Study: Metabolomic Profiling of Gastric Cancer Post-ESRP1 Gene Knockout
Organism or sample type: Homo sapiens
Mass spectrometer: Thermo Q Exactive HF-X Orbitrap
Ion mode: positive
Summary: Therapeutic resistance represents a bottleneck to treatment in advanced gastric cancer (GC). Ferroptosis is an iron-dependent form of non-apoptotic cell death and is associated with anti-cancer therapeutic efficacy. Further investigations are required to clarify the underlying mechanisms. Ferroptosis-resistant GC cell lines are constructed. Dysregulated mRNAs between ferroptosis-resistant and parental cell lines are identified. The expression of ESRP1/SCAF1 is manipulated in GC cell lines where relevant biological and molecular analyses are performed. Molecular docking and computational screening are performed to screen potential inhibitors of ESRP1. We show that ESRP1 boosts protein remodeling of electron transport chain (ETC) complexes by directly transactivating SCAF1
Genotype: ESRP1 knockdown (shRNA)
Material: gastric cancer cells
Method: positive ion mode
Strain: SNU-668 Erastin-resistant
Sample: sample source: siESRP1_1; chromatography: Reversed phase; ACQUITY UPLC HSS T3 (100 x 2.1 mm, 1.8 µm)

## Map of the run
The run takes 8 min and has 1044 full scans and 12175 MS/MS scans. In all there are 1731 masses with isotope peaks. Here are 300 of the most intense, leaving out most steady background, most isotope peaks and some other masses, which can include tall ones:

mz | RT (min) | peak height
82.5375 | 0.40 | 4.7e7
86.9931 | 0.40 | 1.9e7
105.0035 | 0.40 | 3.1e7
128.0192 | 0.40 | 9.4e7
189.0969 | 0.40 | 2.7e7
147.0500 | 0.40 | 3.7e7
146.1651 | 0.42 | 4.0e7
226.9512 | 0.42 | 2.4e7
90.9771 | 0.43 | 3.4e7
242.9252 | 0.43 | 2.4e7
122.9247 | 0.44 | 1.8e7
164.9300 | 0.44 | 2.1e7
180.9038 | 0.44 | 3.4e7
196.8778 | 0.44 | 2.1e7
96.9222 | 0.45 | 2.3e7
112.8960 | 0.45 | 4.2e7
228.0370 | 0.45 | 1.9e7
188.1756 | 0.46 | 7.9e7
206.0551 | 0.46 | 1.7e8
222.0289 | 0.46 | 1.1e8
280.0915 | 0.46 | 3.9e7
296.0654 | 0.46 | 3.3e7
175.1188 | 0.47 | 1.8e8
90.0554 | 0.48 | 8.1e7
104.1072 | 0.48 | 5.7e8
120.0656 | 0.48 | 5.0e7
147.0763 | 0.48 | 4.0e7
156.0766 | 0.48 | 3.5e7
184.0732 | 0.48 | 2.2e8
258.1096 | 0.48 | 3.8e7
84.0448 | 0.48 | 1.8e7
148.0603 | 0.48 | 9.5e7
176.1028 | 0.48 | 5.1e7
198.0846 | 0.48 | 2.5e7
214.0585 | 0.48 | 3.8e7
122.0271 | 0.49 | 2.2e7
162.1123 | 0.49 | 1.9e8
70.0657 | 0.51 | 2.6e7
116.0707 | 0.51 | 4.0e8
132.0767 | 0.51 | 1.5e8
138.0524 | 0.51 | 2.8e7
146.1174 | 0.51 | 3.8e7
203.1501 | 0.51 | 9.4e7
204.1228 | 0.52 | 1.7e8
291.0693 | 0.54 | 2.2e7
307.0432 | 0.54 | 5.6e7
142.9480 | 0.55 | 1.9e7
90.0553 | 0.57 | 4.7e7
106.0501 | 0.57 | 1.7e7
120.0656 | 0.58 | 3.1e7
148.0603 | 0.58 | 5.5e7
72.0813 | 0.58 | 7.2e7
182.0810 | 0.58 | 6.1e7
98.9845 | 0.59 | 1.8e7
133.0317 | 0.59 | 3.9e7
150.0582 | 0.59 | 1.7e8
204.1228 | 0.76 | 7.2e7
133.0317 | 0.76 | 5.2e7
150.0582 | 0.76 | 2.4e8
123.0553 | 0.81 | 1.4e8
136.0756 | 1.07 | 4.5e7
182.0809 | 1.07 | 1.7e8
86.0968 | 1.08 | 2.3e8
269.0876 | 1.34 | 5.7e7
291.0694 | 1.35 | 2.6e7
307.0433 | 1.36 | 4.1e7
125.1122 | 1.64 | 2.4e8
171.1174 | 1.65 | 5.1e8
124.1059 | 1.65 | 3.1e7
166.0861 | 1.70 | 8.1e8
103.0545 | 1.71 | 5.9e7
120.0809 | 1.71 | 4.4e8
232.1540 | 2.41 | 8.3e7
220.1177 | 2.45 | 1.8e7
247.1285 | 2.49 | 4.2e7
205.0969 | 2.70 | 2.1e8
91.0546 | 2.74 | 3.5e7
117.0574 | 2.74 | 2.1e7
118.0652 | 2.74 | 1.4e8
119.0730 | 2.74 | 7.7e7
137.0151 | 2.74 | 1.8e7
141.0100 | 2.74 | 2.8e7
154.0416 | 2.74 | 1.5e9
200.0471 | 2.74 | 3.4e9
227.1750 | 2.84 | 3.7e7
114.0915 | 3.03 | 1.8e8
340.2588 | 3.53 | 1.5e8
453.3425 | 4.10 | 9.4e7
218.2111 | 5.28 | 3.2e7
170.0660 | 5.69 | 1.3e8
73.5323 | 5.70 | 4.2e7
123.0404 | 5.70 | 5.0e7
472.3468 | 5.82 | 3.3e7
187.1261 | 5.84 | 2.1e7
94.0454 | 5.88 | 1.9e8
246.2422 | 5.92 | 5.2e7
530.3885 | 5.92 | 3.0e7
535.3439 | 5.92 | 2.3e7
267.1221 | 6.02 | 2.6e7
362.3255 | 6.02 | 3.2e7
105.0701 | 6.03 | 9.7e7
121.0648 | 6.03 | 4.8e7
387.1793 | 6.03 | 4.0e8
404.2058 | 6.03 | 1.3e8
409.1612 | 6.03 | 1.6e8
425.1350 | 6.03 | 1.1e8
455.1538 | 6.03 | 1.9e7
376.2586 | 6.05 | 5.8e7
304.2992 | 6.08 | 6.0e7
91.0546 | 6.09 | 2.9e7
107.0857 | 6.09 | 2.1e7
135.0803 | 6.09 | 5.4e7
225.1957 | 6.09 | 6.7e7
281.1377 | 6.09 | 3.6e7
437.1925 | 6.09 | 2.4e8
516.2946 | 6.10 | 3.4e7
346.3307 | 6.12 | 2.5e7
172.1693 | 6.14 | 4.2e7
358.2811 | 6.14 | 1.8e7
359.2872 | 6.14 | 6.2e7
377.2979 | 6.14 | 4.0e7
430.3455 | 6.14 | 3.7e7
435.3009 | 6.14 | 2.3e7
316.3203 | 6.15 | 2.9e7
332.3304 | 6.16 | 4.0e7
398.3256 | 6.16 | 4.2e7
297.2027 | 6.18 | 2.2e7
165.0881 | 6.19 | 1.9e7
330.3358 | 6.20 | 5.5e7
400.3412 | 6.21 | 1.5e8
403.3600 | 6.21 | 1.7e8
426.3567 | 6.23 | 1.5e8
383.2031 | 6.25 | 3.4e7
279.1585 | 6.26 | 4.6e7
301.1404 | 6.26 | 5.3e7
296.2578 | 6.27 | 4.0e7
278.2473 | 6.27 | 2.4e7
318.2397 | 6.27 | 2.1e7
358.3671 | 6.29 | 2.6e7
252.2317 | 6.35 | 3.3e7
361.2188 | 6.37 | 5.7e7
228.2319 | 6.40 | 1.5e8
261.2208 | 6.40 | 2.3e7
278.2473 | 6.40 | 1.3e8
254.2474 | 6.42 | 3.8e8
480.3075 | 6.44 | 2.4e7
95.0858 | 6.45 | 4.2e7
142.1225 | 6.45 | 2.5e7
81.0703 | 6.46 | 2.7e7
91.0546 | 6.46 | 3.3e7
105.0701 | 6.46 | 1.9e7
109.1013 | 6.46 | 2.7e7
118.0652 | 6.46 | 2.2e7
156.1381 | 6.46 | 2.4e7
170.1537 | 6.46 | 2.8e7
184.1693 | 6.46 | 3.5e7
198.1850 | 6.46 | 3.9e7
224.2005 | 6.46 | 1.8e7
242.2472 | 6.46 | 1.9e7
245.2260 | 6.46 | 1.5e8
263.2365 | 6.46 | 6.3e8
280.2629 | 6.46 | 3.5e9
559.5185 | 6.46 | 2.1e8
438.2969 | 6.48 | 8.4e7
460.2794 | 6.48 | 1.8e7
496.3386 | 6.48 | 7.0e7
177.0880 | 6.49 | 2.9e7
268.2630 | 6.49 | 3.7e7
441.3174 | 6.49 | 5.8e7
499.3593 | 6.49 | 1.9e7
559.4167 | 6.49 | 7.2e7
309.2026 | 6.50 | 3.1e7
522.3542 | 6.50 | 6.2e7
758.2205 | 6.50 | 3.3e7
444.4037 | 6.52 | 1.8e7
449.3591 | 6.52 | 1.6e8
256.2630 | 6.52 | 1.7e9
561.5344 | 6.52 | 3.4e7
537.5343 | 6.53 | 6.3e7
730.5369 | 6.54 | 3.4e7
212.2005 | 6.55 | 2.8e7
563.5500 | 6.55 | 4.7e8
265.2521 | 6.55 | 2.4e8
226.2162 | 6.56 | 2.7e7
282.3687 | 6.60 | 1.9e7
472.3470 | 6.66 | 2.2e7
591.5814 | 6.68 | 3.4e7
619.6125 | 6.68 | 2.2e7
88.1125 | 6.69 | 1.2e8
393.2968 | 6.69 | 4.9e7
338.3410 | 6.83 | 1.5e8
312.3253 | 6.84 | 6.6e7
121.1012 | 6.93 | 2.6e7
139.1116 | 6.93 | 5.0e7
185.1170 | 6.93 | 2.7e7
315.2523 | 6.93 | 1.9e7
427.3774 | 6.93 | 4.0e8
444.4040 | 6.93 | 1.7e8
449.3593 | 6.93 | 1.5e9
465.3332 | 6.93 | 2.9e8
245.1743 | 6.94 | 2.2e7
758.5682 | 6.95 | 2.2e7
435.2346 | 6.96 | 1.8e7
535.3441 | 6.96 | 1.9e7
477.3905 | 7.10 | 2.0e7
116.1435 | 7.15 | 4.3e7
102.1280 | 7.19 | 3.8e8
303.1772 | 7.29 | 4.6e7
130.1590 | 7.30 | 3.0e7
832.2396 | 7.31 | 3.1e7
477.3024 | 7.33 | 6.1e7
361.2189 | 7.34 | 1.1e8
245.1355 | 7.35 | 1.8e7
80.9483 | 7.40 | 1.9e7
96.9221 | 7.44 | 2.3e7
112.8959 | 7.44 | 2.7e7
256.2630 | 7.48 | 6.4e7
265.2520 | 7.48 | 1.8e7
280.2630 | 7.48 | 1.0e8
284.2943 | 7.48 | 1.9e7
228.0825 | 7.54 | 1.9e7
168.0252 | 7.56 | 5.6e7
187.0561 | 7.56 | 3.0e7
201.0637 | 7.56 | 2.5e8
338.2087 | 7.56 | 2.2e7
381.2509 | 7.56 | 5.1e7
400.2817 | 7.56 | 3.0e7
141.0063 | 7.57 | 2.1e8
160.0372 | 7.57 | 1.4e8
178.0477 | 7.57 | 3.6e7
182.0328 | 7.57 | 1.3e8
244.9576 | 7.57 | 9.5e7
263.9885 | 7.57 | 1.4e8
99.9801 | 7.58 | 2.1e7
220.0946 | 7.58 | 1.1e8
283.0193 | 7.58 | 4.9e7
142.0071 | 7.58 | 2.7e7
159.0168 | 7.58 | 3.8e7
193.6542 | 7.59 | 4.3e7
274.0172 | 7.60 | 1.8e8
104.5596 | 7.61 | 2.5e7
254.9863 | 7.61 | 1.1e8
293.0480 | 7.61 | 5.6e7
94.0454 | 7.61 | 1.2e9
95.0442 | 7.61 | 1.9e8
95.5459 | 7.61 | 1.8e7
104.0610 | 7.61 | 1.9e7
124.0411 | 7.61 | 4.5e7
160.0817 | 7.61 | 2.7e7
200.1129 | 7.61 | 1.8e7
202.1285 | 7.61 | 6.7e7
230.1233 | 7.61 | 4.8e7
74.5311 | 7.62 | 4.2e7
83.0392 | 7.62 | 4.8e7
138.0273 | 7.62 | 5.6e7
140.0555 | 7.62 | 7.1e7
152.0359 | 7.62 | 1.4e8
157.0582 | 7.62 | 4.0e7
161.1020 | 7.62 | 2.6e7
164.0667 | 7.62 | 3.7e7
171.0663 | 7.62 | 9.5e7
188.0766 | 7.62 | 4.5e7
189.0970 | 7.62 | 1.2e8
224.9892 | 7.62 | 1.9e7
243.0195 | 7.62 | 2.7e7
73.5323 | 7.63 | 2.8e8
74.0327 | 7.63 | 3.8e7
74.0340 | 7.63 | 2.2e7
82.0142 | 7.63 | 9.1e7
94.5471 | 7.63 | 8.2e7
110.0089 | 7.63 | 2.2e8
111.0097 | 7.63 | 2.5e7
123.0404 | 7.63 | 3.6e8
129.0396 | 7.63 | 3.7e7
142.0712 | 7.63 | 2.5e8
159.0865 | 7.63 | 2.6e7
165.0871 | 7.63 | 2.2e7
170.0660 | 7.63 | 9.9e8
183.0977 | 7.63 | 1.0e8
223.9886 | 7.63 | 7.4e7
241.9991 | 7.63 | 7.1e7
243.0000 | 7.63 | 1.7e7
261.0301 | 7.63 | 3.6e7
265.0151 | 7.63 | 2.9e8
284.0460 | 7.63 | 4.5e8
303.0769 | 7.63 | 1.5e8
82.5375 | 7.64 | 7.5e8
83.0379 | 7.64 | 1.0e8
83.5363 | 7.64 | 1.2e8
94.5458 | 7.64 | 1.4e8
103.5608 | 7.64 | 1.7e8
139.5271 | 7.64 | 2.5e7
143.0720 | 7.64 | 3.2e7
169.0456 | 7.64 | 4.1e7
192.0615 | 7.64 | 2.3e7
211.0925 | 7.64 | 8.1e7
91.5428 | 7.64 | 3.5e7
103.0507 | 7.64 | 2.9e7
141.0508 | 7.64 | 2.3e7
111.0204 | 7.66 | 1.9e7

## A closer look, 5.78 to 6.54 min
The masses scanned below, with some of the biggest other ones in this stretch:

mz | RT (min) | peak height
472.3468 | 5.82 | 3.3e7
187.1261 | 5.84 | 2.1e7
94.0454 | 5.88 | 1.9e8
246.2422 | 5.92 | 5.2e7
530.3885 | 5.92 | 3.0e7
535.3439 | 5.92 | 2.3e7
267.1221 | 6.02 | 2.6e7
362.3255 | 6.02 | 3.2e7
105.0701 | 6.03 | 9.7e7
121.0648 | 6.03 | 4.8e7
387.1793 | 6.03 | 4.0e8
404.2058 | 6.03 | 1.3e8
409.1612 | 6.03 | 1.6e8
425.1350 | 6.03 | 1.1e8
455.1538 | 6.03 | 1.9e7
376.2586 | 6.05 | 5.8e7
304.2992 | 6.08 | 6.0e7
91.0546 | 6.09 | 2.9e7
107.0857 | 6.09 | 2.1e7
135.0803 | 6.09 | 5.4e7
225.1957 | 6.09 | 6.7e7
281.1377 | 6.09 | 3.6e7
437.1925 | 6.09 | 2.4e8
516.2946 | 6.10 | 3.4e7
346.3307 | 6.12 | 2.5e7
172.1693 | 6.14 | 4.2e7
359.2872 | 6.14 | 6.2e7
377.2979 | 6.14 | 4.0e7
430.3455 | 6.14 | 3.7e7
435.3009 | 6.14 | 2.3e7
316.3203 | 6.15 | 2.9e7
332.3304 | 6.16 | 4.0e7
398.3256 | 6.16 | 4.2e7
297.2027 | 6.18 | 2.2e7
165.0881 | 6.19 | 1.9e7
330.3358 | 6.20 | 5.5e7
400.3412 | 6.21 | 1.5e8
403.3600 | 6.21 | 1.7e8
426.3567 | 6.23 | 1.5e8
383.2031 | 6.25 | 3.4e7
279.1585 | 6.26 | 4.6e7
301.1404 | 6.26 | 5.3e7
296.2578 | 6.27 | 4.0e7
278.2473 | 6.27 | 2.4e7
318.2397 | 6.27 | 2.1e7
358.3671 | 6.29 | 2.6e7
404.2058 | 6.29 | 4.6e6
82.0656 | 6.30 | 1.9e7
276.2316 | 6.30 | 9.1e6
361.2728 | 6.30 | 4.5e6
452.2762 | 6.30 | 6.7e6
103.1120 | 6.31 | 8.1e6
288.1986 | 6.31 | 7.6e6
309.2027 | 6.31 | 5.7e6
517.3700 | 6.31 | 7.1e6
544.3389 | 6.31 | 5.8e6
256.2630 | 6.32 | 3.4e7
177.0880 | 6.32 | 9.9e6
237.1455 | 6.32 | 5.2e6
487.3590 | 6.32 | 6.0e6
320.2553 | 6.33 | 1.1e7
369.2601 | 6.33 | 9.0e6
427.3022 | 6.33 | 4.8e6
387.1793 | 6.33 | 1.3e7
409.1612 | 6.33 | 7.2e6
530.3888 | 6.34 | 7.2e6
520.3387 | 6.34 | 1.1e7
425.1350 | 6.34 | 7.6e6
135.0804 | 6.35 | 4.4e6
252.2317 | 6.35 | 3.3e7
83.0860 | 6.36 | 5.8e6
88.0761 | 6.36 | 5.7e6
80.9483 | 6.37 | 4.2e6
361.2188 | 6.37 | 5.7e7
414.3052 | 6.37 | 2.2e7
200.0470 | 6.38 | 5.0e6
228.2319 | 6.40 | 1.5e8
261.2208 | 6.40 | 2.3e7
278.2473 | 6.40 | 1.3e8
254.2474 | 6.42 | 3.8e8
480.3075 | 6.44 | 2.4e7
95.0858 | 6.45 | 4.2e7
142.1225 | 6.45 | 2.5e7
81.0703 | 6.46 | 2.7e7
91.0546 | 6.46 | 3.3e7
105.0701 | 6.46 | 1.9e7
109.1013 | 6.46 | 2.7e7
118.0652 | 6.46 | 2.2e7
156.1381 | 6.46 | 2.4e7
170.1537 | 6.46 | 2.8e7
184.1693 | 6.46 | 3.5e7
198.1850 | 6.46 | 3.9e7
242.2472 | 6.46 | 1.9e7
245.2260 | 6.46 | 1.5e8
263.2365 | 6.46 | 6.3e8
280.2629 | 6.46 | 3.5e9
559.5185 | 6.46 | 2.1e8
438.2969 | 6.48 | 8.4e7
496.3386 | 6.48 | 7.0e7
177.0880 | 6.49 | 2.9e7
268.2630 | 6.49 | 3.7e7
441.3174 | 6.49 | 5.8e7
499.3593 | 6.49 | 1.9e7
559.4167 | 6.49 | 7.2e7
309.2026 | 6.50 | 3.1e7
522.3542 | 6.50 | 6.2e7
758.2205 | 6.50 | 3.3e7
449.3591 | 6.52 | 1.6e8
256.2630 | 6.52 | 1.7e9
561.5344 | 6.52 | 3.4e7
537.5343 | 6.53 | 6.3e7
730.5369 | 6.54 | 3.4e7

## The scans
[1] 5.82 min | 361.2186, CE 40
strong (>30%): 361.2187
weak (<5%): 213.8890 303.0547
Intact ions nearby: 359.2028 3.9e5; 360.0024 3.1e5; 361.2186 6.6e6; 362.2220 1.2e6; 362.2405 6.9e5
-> Composition C16H34NaO7+; not identified further. This ion alone may not settle the call.

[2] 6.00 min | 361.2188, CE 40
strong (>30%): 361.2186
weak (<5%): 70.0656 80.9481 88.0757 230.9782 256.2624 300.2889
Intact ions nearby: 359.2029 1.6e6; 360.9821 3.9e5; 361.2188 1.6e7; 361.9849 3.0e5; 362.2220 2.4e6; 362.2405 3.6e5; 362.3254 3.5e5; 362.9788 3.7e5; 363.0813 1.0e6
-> Small ions: 88.0757 C4H10NO+, 70.0656 C4H8N+. Possible markers: 70.0656 (proline immonium).

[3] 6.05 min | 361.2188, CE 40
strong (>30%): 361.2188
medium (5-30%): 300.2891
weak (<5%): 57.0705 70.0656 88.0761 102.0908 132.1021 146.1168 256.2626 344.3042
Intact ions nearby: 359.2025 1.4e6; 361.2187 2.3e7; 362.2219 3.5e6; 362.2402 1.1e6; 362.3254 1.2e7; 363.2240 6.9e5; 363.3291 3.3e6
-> Small ions: 132.1021 C6H14NO2+, 88.0761 C4H10NO+, 70.0656 C4H8N+, 57.0705 C4H9+. Possible markers: 70.0656 (proline immonium).

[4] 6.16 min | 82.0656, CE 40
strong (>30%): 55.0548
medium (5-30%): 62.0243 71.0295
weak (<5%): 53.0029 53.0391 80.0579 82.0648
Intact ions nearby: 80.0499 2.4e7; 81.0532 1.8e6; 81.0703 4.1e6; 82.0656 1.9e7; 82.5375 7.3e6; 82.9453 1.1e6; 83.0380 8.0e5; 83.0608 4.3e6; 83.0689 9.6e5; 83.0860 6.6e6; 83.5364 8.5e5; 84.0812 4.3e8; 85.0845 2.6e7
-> Ion formula probably C5H8N+. Confidence 0.64.
Peaks:
m/z 55.0548 C4H7+ loss of HCN
m/z 53.0391 C4H5+ loss of CH3N

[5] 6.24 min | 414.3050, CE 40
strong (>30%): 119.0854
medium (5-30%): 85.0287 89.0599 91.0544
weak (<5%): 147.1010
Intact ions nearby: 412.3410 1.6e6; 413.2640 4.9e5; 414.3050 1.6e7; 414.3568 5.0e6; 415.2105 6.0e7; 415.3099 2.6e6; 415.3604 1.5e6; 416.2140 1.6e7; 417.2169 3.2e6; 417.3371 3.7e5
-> Composition C19H44NO8+; not identified further. This ion alone may not settle the call. Confidence 0.94.
Peaks:
m/z 119.0854 C9H11+
m/z 91.0544 C7H7+
m/z 89.0599 C4H9O2+
m/z 85.0287 C4H5O2+

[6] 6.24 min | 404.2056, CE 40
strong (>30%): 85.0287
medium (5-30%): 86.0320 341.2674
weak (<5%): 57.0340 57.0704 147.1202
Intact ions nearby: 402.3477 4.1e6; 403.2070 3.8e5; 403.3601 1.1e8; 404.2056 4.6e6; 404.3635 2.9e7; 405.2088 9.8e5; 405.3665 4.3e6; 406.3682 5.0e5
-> Ion formula probably C22H30NO6+. Confidence 0.56. The spectrum may be mixed.
Peaks:
m/z 85.0287 C4H5O2+

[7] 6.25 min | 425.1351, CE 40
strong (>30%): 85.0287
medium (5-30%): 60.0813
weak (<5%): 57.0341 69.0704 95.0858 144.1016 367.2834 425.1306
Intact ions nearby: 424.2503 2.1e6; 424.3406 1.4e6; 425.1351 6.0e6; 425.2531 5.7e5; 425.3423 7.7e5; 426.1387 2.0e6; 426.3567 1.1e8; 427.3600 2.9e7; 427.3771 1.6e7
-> [M+K]+ of C22H26O6; best candidate, uncertain: Cc1ccc(C2OC3COC(c4ccc(C)cc4)OC3C(C(O)CO)O2)cc1. This ion alone may not settle the call. Confidence 0.54.
Peaks:
m/z 85.0287 C4H5O2+

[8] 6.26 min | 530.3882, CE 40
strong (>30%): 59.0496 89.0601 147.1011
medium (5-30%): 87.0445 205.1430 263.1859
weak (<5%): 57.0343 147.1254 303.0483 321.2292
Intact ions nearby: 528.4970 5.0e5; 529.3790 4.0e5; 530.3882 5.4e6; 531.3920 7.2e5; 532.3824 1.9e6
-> Ion C25H56NO10+, likely [M+NH4]+ of C25H52O10; structure open. Confidence 0.96.
Candidates for C25H52O10 [M+NH4]+, with the chance of each:
CC(CO)OCC(C)OCC(C)OCC(C)OCC(C)OCC(C)OCC(C)OCCOCCO (in silico), p=0.08
COCC(O)COC(C)COC(C)COC(C)COC(C)COC(C)COC(C)COC(C)CO, p=0.03
something else, p=0.89
Peaks:
m/z 263.1859 C13H27O5+
m/z 205.1430 C10H21O4+
m/z 147.1011 C7H15O3+
m/z 89.0601 C4H9O2+
m/z 87.0445 C4H7O2+
m/z 59.0496 C3H7O+

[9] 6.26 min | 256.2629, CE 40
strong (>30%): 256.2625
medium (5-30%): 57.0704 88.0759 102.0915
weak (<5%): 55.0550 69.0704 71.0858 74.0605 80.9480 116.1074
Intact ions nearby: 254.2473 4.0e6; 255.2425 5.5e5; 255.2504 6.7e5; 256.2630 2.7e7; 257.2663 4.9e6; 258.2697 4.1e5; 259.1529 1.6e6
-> C16H33NO, seen as [M+H]+. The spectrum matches Palmitamide, CCCCCCCCCCCCCCCC(N)=O (MSI level 2). Lipid shorthand: FA 16:0 amide. Chain isomers are possible.
Peaks:
m/z 256.2625 C16H34NO+ (precursor)
m/z 116.1074 C6H14NO+
m/z 102.0915 C5H12NO+
m/z 88.0759 C4H10NO+
m/z 74.0605 C3H8NO+
m/z 71.0858 C5H11+
m/z 69.0704 C5H9+
m/z 57.0704 C4H9+
m/z 55.0550 C4H7+

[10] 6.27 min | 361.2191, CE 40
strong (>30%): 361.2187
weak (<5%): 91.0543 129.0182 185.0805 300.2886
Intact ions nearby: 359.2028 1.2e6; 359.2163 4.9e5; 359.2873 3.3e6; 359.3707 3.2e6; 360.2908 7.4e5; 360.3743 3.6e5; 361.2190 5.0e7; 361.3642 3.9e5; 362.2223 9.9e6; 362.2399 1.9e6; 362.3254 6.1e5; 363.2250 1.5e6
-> Ion C16H34NaO7+, likely [M+Na]+ of C16H34O7; structure open. Confidence 0.92. Likely class: Organooxygen compounds. This ion alone may not settle the call.
Peaks:
m/z 361.2187 C16H34NaO7+ (precursor)
m/z 185.0805 C9H13O4+
m/z 129.0182 C5H5O4+
m/z 91.0543 C7H7+

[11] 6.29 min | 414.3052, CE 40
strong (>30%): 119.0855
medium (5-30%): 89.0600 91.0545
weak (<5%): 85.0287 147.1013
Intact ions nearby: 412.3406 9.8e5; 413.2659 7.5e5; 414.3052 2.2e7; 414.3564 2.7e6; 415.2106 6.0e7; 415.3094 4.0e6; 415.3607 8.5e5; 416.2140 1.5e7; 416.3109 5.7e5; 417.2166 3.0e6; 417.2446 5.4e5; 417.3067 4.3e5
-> Ion C19H44NO8+, likely [M+NH4]+ of C19H40O8; structure open. Confidence 0.73.
Peaks:
m/z 119.0855 C9H11+
m/z 91.0545 C7H7+
m/z 89.0600 C4H9O2+

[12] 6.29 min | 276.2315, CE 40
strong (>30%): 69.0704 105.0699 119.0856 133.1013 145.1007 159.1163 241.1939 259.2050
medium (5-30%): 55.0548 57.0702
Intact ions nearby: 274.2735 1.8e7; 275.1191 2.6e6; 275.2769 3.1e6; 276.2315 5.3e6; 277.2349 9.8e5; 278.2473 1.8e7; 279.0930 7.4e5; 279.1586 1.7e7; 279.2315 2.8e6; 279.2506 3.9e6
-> Ion formula probably C18H30NO+. Confidence 0.78.
Peaks:
m/z 259.2050 C18H27O+ loss of NH3
m/z 159.1163 C12H15+
m/z 145.1007 C11H13+
m/z 133.1013 C10H13+
m/z 119.0856 C9H11+
m/z 105.0699 C8H9+
m/z 69.0704 C5H9+
m/z 57.0702 C4H9+
m/z 55.0548 C4H7+

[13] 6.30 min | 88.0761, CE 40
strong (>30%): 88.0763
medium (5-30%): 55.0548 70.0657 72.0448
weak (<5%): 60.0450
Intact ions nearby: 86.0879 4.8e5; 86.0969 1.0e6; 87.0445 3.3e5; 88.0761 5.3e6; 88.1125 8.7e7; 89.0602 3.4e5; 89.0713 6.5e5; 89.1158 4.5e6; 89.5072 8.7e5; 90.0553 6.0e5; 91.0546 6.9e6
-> Ion C4H10NO+, likely [M+H]+ of C4H9NO; structure open. Confidence 0.88. The spectrum may be mixed.
Candidates for C4H9NO [M+H]+, with the chance of each:
Butyramide, CCCC(N)=O, p=0.18
Dimethylacetamide, CC(=O)N(C)C, p=0.15
Isobutyramide, CC(C)C(N)=O, p=0.06
3-aminobut-3-en-1-ol, C=C(N)CCO, p=0.06
something else, p=0.55
Peaks:
m/z 88.0763 C4H10NO+ (precursor)
m/z 72.0448 C3H6NO+ loss of CH4
m/z 70.0657 C4H8N+ loss of H2O
m/z 60.0450 C2H6NO+ loss of C2H4

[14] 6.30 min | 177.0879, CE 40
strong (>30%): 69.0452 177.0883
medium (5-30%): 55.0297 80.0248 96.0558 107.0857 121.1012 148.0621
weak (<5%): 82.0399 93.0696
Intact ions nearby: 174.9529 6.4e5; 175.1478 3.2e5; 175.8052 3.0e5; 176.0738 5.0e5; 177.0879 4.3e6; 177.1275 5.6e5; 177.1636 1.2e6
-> Composition C9H14NaO2+; not identified further. This ion alone may not settle the call.

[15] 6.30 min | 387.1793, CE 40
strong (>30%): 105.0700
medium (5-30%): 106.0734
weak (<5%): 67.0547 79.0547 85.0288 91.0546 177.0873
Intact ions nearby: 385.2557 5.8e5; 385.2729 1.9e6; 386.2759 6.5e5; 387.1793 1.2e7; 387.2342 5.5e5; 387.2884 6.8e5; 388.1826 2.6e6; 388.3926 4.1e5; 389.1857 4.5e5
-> [M+H]+ of C22H26O6; best candidate, uncertain: Cc1ccc(C2OC3COC(c4ccc(C)cc4)OC3C(C(O)CO)O2)cc1. Confidence 0.59.
Candidates for C22H26O6 [M+H]+, with the chance of each:
Cc1ccc(C2OC3COC(c4ccc(C)cc4)OC3C(C(O)CO)O2)cc1, p=0.59
something else, p=0.41
Peaks:
m/z 105.0700 C8H9+
m/z 79.0547 C6H7+

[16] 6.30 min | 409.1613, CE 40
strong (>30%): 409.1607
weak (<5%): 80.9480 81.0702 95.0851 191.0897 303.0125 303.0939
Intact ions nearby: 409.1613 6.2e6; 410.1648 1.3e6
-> Ion formula probably C22H26NaO6+. This scan alone may not settle the call.

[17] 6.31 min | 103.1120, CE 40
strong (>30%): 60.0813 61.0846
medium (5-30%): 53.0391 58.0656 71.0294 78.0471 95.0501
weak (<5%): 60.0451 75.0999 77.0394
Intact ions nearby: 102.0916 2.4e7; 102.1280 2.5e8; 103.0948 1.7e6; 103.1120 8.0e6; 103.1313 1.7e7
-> Ion formula probably C6H15O+. This ion alone may not settle the call. The spectrum may be mixed.

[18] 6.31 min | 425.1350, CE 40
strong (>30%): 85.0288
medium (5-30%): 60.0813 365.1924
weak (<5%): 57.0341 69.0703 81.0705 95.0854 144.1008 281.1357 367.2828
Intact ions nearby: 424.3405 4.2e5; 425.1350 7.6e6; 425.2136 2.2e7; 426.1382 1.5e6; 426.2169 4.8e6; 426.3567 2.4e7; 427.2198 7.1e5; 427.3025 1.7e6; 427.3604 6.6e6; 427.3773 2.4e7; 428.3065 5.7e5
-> [M+K]+ of C22H26O6; best candidate, uncertain: Cc1ccc(C2OC3COC(c4ccc(C)cc4)OC3C(C(O)CO)O2)cc1. This ion alone may not settle the call. Confidence 0.53. The spectrum may be mixed.
Peaks:
m/z 85.0288 C4H5O2+

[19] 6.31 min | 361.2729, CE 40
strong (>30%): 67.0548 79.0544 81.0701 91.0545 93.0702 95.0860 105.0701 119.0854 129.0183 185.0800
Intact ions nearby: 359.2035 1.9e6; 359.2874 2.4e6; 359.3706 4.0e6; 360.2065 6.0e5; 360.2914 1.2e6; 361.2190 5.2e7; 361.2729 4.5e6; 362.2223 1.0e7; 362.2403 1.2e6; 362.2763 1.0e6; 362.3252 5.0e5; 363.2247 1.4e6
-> Ion formula probably C23H37O3+. This spectrum alone may not be enough to confirm it. Confidence 0.72. The spectrum may be mixed.
Peaks:
m/z 119.0854 C9H11+
m/z 105.0701 C8H9+
m/z 95.0860 C7H11+
m/z 93.0702 C7H9+
m/z 91.0545 C7H7+
m/z 81.0701 C6H9+
m/z 79.0544 C6H7+
m/z 67.0548 C5H7+

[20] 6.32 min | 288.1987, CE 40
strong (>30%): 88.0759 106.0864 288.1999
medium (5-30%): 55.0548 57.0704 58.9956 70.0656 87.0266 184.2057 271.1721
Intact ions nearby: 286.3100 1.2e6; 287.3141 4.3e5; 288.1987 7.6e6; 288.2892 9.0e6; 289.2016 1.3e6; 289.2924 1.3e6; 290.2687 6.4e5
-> Tentatively 2-undecyl-1,3-thiazolidine-4-carboxylic Acid, CCCCCCCCCCCC1NC(C(=O)O)CS1 or a related isomer (C15H29NO2S, [M+H]+). Confidence 0.56. The spectrum may be mixed.
Peaks:
m/z 288.1999 C15H30NO2S+ (precursor)
m/z 271.1721 C15H27O2S+ loss of NH3
m/z 184.2057 C12H26N+
m/z 106.0864 C4H12NO2+
m/z 88.0759 C4H10NO+
m/z 87.0266 C4H7S+
m/z 70.0656 C4H8N+
m/z 58.9956 C2H3S+
m/z 57.0704 C4H9+
m/z 55.0548 C4H7+

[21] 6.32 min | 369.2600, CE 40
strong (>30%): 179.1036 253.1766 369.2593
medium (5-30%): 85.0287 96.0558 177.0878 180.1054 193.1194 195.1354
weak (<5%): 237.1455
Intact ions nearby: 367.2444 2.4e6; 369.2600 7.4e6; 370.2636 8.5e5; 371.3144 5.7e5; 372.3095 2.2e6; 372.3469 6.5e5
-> Candidate ion formulas, none certain: C17H33N6O3+, score 0.09. Small ions: 96.0558 C4H6N3+, 85.0287 C4H5O2+.

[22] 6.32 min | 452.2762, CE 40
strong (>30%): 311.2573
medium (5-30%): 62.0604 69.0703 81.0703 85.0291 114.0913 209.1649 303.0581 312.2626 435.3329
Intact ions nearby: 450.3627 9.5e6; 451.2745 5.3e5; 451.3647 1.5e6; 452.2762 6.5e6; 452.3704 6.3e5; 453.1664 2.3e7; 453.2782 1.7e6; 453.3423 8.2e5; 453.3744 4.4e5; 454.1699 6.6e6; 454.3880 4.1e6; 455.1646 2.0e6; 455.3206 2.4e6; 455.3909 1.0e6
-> [M+H]+ of LPE 16:1, C21H42NO7P (rule-based lipid annotation).
Peaks:
m/z 311.2573 C19H35O3+
m/z 114.0913 C6H12NO+
m/z 85.0291 C4H5O2+
m/z 81.0703 C6H9+
m/z 69.0703 C5H9+
m/z 62.0604 C2H8NO+

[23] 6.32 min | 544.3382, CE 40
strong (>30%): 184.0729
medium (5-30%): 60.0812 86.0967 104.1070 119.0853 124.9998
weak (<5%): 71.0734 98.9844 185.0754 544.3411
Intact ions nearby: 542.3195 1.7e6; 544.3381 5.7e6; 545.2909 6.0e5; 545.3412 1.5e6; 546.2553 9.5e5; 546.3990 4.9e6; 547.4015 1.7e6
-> Fragments are those of a lysophosphatidylcholine. Mass fits LPC 20:4, C28H50NO7P, as [M+H]+.
Peaks:
m/z 544.3411 C28H51NO7P+ (precursor)
m/z 184.0729 C5H15NO4P+
m/z 124.9998 C2H6O4P+
m/z 119.0853 C9H11+
m/z 104.1070 C5H14NO+
m/z 86.0967 C5H12N+
m/z 60.0812 C3H10N+

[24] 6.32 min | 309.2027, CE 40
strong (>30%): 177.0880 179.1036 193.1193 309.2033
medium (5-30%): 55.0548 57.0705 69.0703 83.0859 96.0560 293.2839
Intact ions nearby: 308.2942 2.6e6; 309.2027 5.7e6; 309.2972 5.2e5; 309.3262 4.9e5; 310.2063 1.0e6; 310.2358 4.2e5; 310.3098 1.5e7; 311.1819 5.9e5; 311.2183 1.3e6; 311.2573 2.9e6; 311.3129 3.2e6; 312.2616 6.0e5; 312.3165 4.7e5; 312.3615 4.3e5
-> Ion formula probably C16H30NaO4+. This spectrum alone may not be enough to confirm it. Confidence 0.74.
Peaks:
m/z 309.2033 C16H30NaO4+ (precursor)
m/z 193.1193 C10H18NaO2+
m/z 179.1036 C9H16NaO2+
m/z 177.0880 C9H14NaO2+
m/z 83.0859 C6H11+
m/z 69.0703 C5H9+
m/z 57.0705 C4H9+
m/z 55.0548 C4H7+

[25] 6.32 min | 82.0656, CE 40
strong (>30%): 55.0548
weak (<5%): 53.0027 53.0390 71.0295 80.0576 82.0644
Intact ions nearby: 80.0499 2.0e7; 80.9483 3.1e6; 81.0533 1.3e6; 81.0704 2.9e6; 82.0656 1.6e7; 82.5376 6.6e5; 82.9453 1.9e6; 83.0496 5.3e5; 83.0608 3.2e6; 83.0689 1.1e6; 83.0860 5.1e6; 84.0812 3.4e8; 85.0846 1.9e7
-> Ion formula probably C5H8N+. Confidence 0.64.
Peaks:
m/z 55.0548 C4H7+ loss of HCN

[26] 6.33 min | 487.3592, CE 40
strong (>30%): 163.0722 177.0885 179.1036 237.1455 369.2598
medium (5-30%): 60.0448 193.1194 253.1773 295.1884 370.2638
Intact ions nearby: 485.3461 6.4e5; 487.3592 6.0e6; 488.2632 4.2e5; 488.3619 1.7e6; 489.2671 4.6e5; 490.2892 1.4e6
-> Small ions: 60.0448 C2H6NO+.

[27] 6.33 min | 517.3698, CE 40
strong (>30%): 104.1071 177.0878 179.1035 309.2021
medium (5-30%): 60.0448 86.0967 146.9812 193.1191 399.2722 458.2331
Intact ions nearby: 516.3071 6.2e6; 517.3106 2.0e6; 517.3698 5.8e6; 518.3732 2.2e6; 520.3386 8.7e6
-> Small ions: 104.1071 C5H14NO+, 86.0967 C5H12N+, 60.0448 C2H6NO+. Possible markers: 104.1071 (choline).

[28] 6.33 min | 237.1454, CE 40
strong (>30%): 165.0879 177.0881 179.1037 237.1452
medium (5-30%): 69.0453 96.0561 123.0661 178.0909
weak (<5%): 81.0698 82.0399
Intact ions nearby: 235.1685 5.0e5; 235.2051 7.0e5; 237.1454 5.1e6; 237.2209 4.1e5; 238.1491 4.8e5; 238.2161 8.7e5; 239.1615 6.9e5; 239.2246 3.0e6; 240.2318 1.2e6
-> Candidate ion formulas, none certain: C10H17N6O+, score 0.43. Small ions: 96.0561 C4H6N3+.

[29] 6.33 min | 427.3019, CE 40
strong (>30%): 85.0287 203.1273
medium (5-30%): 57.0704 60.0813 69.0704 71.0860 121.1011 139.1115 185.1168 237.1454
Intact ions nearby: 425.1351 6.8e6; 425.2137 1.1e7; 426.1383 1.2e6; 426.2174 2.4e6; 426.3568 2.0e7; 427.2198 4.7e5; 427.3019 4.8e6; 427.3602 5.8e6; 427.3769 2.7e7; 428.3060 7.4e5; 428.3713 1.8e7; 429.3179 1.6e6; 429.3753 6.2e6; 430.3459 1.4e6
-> Small ions: 121.1011 C9H13+, 85.0287 C4H5O2+, 71.0860 C5H11+, 69.0704 C5H9+, 60.0813 C3H10N+, 57.0704 C4H9+. Possible markers: 85.0287 (the acylcarnitine marker). The spectrum may be mixed.

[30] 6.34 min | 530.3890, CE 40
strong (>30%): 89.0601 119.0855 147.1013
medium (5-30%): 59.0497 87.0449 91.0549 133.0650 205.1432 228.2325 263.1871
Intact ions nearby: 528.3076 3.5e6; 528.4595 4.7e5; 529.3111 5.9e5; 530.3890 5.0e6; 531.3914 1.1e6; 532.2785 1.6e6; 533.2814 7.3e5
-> Ion formula probably C25H56NO10+. Confidence 0.69.
Candidates for C25H52O10 [M+NH4]+, with the chance of each:
CC(CO)OCC(C)OCC(C)OCC(C)OCC(C)OCC(C)OCC(C)OCCOCCO (in silico), p=0.09
COCC(O)COC(C)COC(C)COC(C)COC(C)COC(C)COC(C)COC(C)CO, p=0.07
something else, p=0.84
Peaks:
m/z 228.2325 C14H30NO+
m/z 205.1432 C10H21O4+
m/z 147.1013 C7H15O3+
m/z 133.0650 C9H9O+
m/z 119.0855 C9H11+
m/z 91.0549 C7H7+
m/z 89.0601 C4H9O2+
m/z 87.0449 C4H7O2+
m/z 59.0497 C3H7O+

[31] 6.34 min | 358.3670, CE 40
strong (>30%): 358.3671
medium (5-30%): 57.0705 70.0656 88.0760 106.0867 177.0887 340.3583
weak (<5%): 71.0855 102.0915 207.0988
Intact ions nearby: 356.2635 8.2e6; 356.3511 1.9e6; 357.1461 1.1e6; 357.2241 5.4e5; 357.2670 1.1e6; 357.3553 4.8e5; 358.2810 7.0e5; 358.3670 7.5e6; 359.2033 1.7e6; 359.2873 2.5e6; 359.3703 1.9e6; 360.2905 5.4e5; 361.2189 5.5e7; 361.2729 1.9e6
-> Composition C22H48NO2+; not identified further. Confidence 1.00.
Peaks:
m/z 358.3671 C22H48NO2+ (precursor)
m/z 340.3583 C22H46NO+ loss of H2O
m/z 71.0855 C5H11+
m/z 57.0705 C4H9+

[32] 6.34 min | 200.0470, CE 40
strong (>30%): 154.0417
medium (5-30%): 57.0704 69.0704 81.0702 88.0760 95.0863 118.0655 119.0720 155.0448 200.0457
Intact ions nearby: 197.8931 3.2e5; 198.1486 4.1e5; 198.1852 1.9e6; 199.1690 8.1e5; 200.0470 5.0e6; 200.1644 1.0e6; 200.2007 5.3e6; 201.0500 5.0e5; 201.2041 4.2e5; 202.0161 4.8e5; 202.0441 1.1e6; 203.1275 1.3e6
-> [M+H]+ of C9H10ClNO2. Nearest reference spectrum Fenclonine, NC(Cc1ccc(Cl)cc1)C(=O)O; the fit is partial, so an isomer is as likely.
Peaks:
m/z 200.0457 C9H11ClNO2+ (precursor)
m/z 154.0417 C8H9ClN+ loss of CH2O2
m/z 118.0655 C8H8N+ loss of CH3ClO2

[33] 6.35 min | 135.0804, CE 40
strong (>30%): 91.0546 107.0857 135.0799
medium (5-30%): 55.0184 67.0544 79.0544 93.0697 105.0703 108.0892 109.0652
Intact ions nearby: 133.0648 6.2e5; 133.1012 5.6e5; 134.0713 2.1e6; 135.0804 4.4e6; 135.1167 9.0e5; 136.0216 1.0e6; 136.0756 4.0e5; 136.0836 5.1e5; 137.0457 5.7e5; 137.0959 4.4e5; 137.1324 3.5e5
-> Composition C9H11O+; not identified further. Confidence 1.00. Likely class: Benzene and substituted derivatives. Possibly formed in the source.
Peaks:
m/z 135.0799 C9H11O+ (precursor)
m/z 109.0652 C7H9O+ loss of C2H2
m/z 107.0857 C8H11+ loss of CO
m/z 105.0703 C8H9+ loss of CH2O
m/z 93.0697 C7H9+ loss of C2H2O
m/z 91.0546 C7H7+ loss of C2H4O
m/z 79.0544 C6H7+ loss of C3H4O
m/z 67.0544 C5H7+ loss of C4H4O
m/z 55.0184 C3H3O+ loss of C6H8

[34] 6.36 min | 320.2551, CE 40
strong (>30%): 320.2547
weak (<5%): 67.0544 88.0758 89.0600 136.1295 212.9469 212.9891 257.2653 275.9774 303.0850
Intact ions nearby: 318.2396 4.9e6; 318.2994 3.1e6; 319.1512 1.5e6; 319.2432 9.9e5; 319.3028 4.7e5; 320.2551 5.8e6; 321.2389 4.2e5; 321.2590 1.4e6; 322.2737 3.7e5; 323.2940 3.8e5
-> Composition C18H35NNaO2+; not identified further. This ion alone may not settle the call.

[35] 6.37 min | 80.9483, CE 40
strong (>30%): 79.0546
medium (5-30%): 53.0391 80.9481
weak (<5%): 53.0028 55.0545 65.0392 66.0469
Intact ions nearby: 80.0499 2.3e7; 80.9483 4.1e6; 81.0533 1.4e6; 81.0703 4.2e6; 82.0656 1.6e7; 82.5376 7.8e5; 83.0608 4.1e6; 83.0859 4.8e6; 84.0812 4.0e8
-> No annotation. The spectrum may be mixed.

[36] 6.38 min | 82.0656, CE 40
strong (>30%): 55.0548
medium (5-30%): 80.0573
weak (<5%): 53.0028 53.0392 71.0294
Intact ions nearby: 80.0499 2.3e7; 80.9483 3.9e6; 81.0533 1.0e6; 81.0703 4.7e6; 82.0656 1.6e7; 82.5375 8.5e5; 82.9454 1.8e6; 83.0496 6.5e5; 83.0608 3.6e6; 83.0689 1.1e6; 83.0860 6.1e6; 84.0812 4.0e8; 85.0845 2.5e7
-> Neutral losses: HCN to 55.0548. Small ions: 55.0548 C4H7+.

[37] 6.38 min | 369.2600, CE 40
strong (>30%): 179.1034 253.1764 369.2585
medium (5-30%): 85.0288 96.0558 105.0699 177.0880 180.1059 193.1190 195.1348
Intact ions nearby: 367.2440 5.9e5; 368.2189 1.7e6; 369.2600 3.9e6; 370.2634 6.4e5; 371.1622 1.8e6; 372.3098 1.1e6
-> Small ions: 105.0699 C8H9+, 96.0558 C4H6N3+, 85.0288 C4H5O2+.

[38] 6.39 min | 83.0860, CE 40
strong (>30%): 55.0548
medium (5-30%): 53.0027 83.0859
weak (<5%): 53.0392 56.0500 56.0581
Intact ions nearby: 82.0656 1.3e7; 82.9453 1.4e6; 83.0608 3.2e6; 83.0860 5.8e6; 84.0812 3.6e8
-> Neutral losses: C2H4 to 55.0548. Small ions: 55.0548 C4H7+. The spectrum may be mixed.

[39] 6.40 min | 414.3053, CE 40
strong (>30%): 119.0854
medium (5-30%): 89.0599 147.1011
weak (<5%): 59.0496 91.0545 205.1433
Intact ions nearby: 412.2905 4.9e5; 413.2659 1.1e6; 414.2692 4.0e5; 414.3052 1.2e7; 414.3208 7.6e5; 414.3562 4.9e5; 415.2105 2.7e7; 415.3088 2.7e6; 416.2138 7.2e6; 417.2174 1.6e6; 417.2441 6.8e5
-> Composition C19H44NO8+; not identified further. This ion alone may not settle the call. Confidence 0.94.
Peaks:
m/z 147.1011 C7H15O3+
m/z 119.0854 C9H11+
m/z 91.0545 C7H7+
m/z 89.0599 C4H9O2+

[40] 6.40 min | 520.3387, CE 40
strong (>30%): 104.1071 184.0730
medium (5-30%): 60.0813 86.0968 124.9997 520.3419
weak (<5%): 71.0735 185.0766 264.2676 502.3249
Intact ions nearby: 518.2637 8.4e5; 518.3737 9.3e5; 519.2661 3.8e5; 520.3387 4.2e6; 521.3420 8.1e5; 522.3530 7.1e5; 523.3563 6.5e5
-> lysophosphatidylcholine; LPC 18:2; C26H50NO7P; [M+H]+.
Peaks:
m/z 520.3419 C26H51NO7P+ (precursor)
m/z 184.0730 C5H15NO4P+
m/z 124.9997 C2H6O4P+
m/z 104.1071 C5H14NO+
m/z 86.0968 C5H12N+
m/z 60.0813 C3H10N+

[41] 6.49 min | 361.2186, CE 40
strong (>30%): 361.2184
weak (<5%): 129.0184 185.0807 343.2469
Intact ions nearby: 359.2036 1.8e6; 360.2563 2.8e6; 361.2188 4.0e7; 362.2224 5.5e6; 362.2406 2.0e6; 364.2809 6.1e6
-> Ion C16H34NaO7+, likely [M+Na]+ of C16H34O7; structure open. This ion alone may not settle the call. Confidence 0.81.
Peaks:
m/z 361.2184 C16H34NaO7+ (precursor)
m/z 185.0807 C9H13O4+
m/z 129.0184 C5H5O4+

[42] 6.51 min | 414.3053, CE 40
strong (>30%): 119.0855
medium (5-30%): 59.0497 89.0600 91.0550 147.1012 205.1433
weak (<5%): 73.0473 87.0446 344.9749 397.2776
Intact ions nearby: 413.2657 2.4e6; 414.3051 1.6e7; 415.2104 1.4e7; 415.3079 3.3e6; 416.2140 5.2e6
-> Ion C19H44NO8+, likely [M+NH4]+ of C19H40O8; structure open. Confidence 0.76.
Peaks:
m/z 205.1433 C10H21O4+
m/z 147.1012 C7H15O3+
m/z 119.0855 C9H11+
m/z 91.0550 C7H7+
m/z 89.0600 C4H9O2+
m/z 59.0497 C3H7O+

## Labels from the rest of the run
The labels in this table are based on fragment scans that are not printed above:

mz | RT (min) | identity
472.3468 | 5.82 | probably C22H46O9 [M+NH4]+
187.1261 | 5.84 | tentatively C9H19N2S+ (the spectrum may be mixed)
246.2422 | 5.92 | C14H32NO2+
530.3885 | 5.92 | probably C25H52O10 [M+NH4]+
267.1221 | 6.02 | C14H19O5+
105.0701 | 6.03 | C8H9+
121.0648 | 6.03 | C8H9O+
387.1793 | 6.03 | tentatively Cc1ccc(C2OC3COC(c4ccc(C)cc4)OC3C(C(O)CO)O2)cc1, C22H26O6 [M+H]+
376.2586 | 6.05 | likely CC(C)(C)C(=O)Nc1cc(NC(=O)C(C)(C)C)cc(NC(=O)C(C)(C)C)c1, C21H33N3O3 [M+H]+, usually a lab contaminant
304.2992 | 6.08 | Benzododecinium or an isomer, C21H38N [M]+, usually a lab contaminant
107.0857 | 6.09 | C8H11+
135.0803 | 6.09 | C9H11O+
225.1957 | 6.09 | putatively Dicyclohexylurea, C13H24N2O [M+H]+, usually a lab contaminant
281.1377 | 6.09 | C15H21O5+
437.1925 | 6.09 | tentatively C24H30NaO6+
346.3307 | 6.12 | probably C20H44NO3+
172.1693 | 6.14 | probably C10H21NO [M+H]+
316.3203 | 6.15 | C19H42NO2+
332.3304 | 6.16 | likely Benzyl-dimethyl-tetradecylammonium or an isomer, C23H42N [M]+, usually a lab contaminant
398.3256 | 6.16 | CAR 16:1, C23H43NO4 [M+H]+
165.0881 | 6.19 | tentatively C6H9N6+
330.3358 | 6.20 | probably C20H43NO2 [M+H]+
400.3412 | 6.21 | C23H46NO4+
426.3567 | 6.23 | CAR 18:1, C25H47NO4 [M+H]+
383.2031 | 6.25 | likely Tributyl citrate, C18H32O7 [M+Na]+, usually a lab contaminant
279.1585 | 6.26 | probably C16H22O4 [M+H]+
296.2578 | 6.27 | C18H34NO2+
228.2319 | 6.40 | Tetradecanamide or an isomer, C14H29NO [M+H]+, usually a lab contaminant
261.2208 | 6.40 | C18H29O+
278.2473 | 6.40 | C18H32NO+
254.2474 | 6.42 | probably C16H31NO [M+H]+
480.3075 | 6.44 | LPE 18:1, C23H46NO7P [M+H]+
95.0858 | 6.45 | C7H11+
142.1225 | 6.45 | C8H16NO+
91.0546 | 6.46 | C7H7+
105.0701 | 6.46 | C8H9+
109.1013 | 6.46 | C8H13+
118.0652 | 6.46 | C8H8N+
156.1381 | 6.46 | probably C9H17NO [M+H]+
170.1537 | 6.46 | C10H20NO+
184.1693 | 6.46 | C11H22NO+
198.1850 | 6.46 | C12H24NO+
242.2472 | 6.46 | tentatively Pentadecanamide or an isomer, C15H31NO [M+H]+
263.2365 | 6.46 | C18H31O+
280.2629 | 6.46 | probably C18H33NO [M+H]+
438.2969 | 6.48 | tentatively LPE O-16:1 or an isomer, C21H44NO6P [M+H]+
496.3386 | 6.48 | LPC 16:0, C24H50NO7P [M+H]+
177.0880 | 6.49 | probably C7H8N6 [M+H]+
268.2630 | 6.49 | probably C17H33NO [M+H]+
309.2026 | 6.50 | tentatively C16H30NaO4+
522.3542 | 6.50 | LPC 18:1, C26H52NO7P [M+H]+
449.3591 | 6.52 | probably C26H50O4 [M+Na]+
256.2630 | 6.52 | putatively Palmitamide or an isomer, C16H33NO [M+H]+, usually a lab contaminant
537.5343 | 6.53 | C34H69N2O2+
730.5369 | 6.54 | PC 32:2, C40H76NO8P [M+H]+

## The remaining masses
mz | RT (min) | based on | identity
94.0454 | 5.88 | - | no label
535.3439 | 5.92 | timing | probably [M+Na]+ of the molecule that gives 530.3885 (C25H52O10)
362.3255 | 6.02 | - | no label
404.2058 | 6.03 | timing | probably [M+NH4]+ of the molecule that gives 387.1793 (C22H26O6)
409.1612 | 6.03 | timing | probably [M+Na]+ of the molecule that gives 387.1793 (C22H26O6)
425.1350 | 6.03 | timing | probably [M+K]+ of the molecule that gives 387.1793 (C22H26O6)
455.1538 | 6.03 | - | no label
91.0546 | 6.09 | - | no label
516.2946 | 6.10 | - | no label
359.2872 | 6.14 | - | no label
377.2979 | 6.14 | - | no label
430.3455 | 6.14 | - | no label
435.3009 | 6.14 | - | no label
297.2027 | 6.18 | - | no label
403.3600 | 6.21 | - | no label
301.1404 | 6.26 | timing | probably [M+Na]+ of the molecule that gives 279.1585 (C16H22O4)
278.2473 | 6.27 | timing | probably [M+H-H2O]+ of the molecule that gives 296.2578 (C18H33NO2)
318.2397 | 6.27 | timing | probably [M+Na]+ of the molecule that gives 296.2578 (C18H33NO2)
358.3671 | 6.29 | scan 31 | C22H48NO2+
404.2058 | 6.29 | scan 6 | tentatively C22H30NO6+ (the spectrum may be mixed)
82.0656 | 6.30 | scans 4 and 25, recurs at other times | tentatively C5H8N+ (perhaps background, or a peak's tail)
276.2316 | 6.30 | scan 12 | tentatively C18H30NO+
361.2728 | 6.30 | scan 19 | tentatively C23H37O3+ (the spectrum may be mixed)
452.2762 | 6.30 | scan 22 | LPE 16:1, C21H42NO7P [M+H]+
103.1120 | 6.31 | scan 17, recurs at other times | tentatively C6H15O+ (the spectrum may be mixed) (perhaps background, or a peak's tail)
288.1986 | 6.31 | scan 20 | tentatively 2-undecyl-1,3-thiazolidine-4-carboxylic Acid or an isomer, C15H29NO2S [M+H]+ (the spectrum may be mixed)
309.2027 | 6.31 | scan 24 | tentatively C16H30NaO4+
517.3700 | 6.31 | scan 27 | no label
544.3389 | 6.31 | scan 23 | LPC 20:4, C28H50NO7P [M+H]+
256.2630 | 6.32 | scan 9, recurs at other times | putatively Palmitamide or an isomer, C16H33NO [M+H]+, usually a lab contaminant (perhaps background, or a peak's tail)
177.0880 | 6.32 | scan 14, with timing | C9H14NaO2+, probably an in-source fragment of the molecule that gives 309.2027 (tentatively C16H30NaO4+)
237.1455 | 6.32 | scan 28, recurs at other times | no label (perhaps background, or a peak's tail)
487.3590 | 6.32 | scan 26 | no label
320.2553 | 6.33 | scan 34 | probably C18H35NNaO2+
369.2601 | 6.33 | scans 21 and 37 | no label
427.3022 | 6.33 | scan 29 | no label
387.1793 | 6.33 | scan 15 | tentatively Cc1ccc(C2OC3COC(c4ccc(C)cc4)OC3C(C(O)CO)O2)cc1, C22H26O6 [M+H]+
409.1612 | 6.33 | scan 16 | tentatively C22H26NaO6+
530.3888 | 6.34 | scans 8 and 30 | probably C25H52O10 [M+NH4]+
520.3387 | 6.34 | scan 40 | LPC 18:2, C26H50NO7P [M+H]+
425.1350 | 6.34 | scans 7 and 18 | tentatively Cc1ccc(C2OC3COC(c4ccc(C)cc4)OC3C(C(O)CO)O2)cc1, C22H26O6 [M+K]+
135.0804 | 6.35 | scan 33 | C9H11O+
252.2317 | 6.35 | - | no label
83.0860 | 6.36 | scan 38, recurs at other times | no label (perhaps background, or a peak's tail)
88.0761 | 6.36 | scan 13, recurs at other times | probably C4H9NO [M+H]+ (the spectrum may be mixed) (perhaps background, or a peak's tail)
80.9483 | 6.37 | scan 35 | no label
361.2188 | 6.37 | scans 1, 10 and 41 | probably C16H34O7 [M+Na]+
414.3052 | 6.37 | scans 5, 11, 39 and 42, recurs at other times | probably C19H40O8 [M+NH4]+ (perhaps background, or a peak's tail)
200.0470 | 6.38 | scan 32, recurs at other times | tentatively Fenclonine or an isomer, C9H10ClNO2 [M+H]+, often an added standard (perhaps background, or a peak's tail)
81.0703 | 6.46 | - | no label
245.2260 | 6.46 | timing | probably [M+H-H2O]+ of the molecule that gives 263.2365 (C18H30O)
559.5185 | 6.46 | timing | probably [2M+H]+ of the molecule that gives 280.2629 (C18H33NO)
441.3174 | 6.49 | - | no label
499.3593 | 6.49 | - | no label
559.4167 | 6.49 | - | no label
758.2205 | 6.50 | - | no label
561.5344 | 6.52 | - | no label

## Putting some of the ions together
- At 5.92 min, 2 masses probably come from one molecule, C25H52O10: 530.3885 [M+NH4]+ and 535.3439 [M+Na]+.
- At 6.03 min, 4 masses probably come from one molecule, tentatively Cc1ccc(C2OC3COC(c4ccc(C)cc4)OC3C(C(O)CO)O2)cc1 (C22H26O6): 387.1793 [M+H]+, 409.1612 [M+Na]+, 404.2058 [M+NH4]+ and 425.1350 [M+K]+.
- At 6.26 min, 2 masses probably come from one molecule, C16H22O4: 279.1585 [M+H]+ and 301.1404 [M+Na]+.
- At 6.27 min, 3 masses probably come from one molecule, C18H33NO2: 296.2578 [M+H]+, 318.2397 [M+Na]+ and 278.2473 [M+H-H2O]+.
- At 6.46 min, 2 masses probably come from one molecule, C18H33NO: 280.2629 [M+H]+ and 559.5185 [2M+H]+.
- At 6.46 min, 2 masses probably come from one molecule, C18H30O: 263.2365 [M+H]+ and 245.2260 [M+H-H2O]+.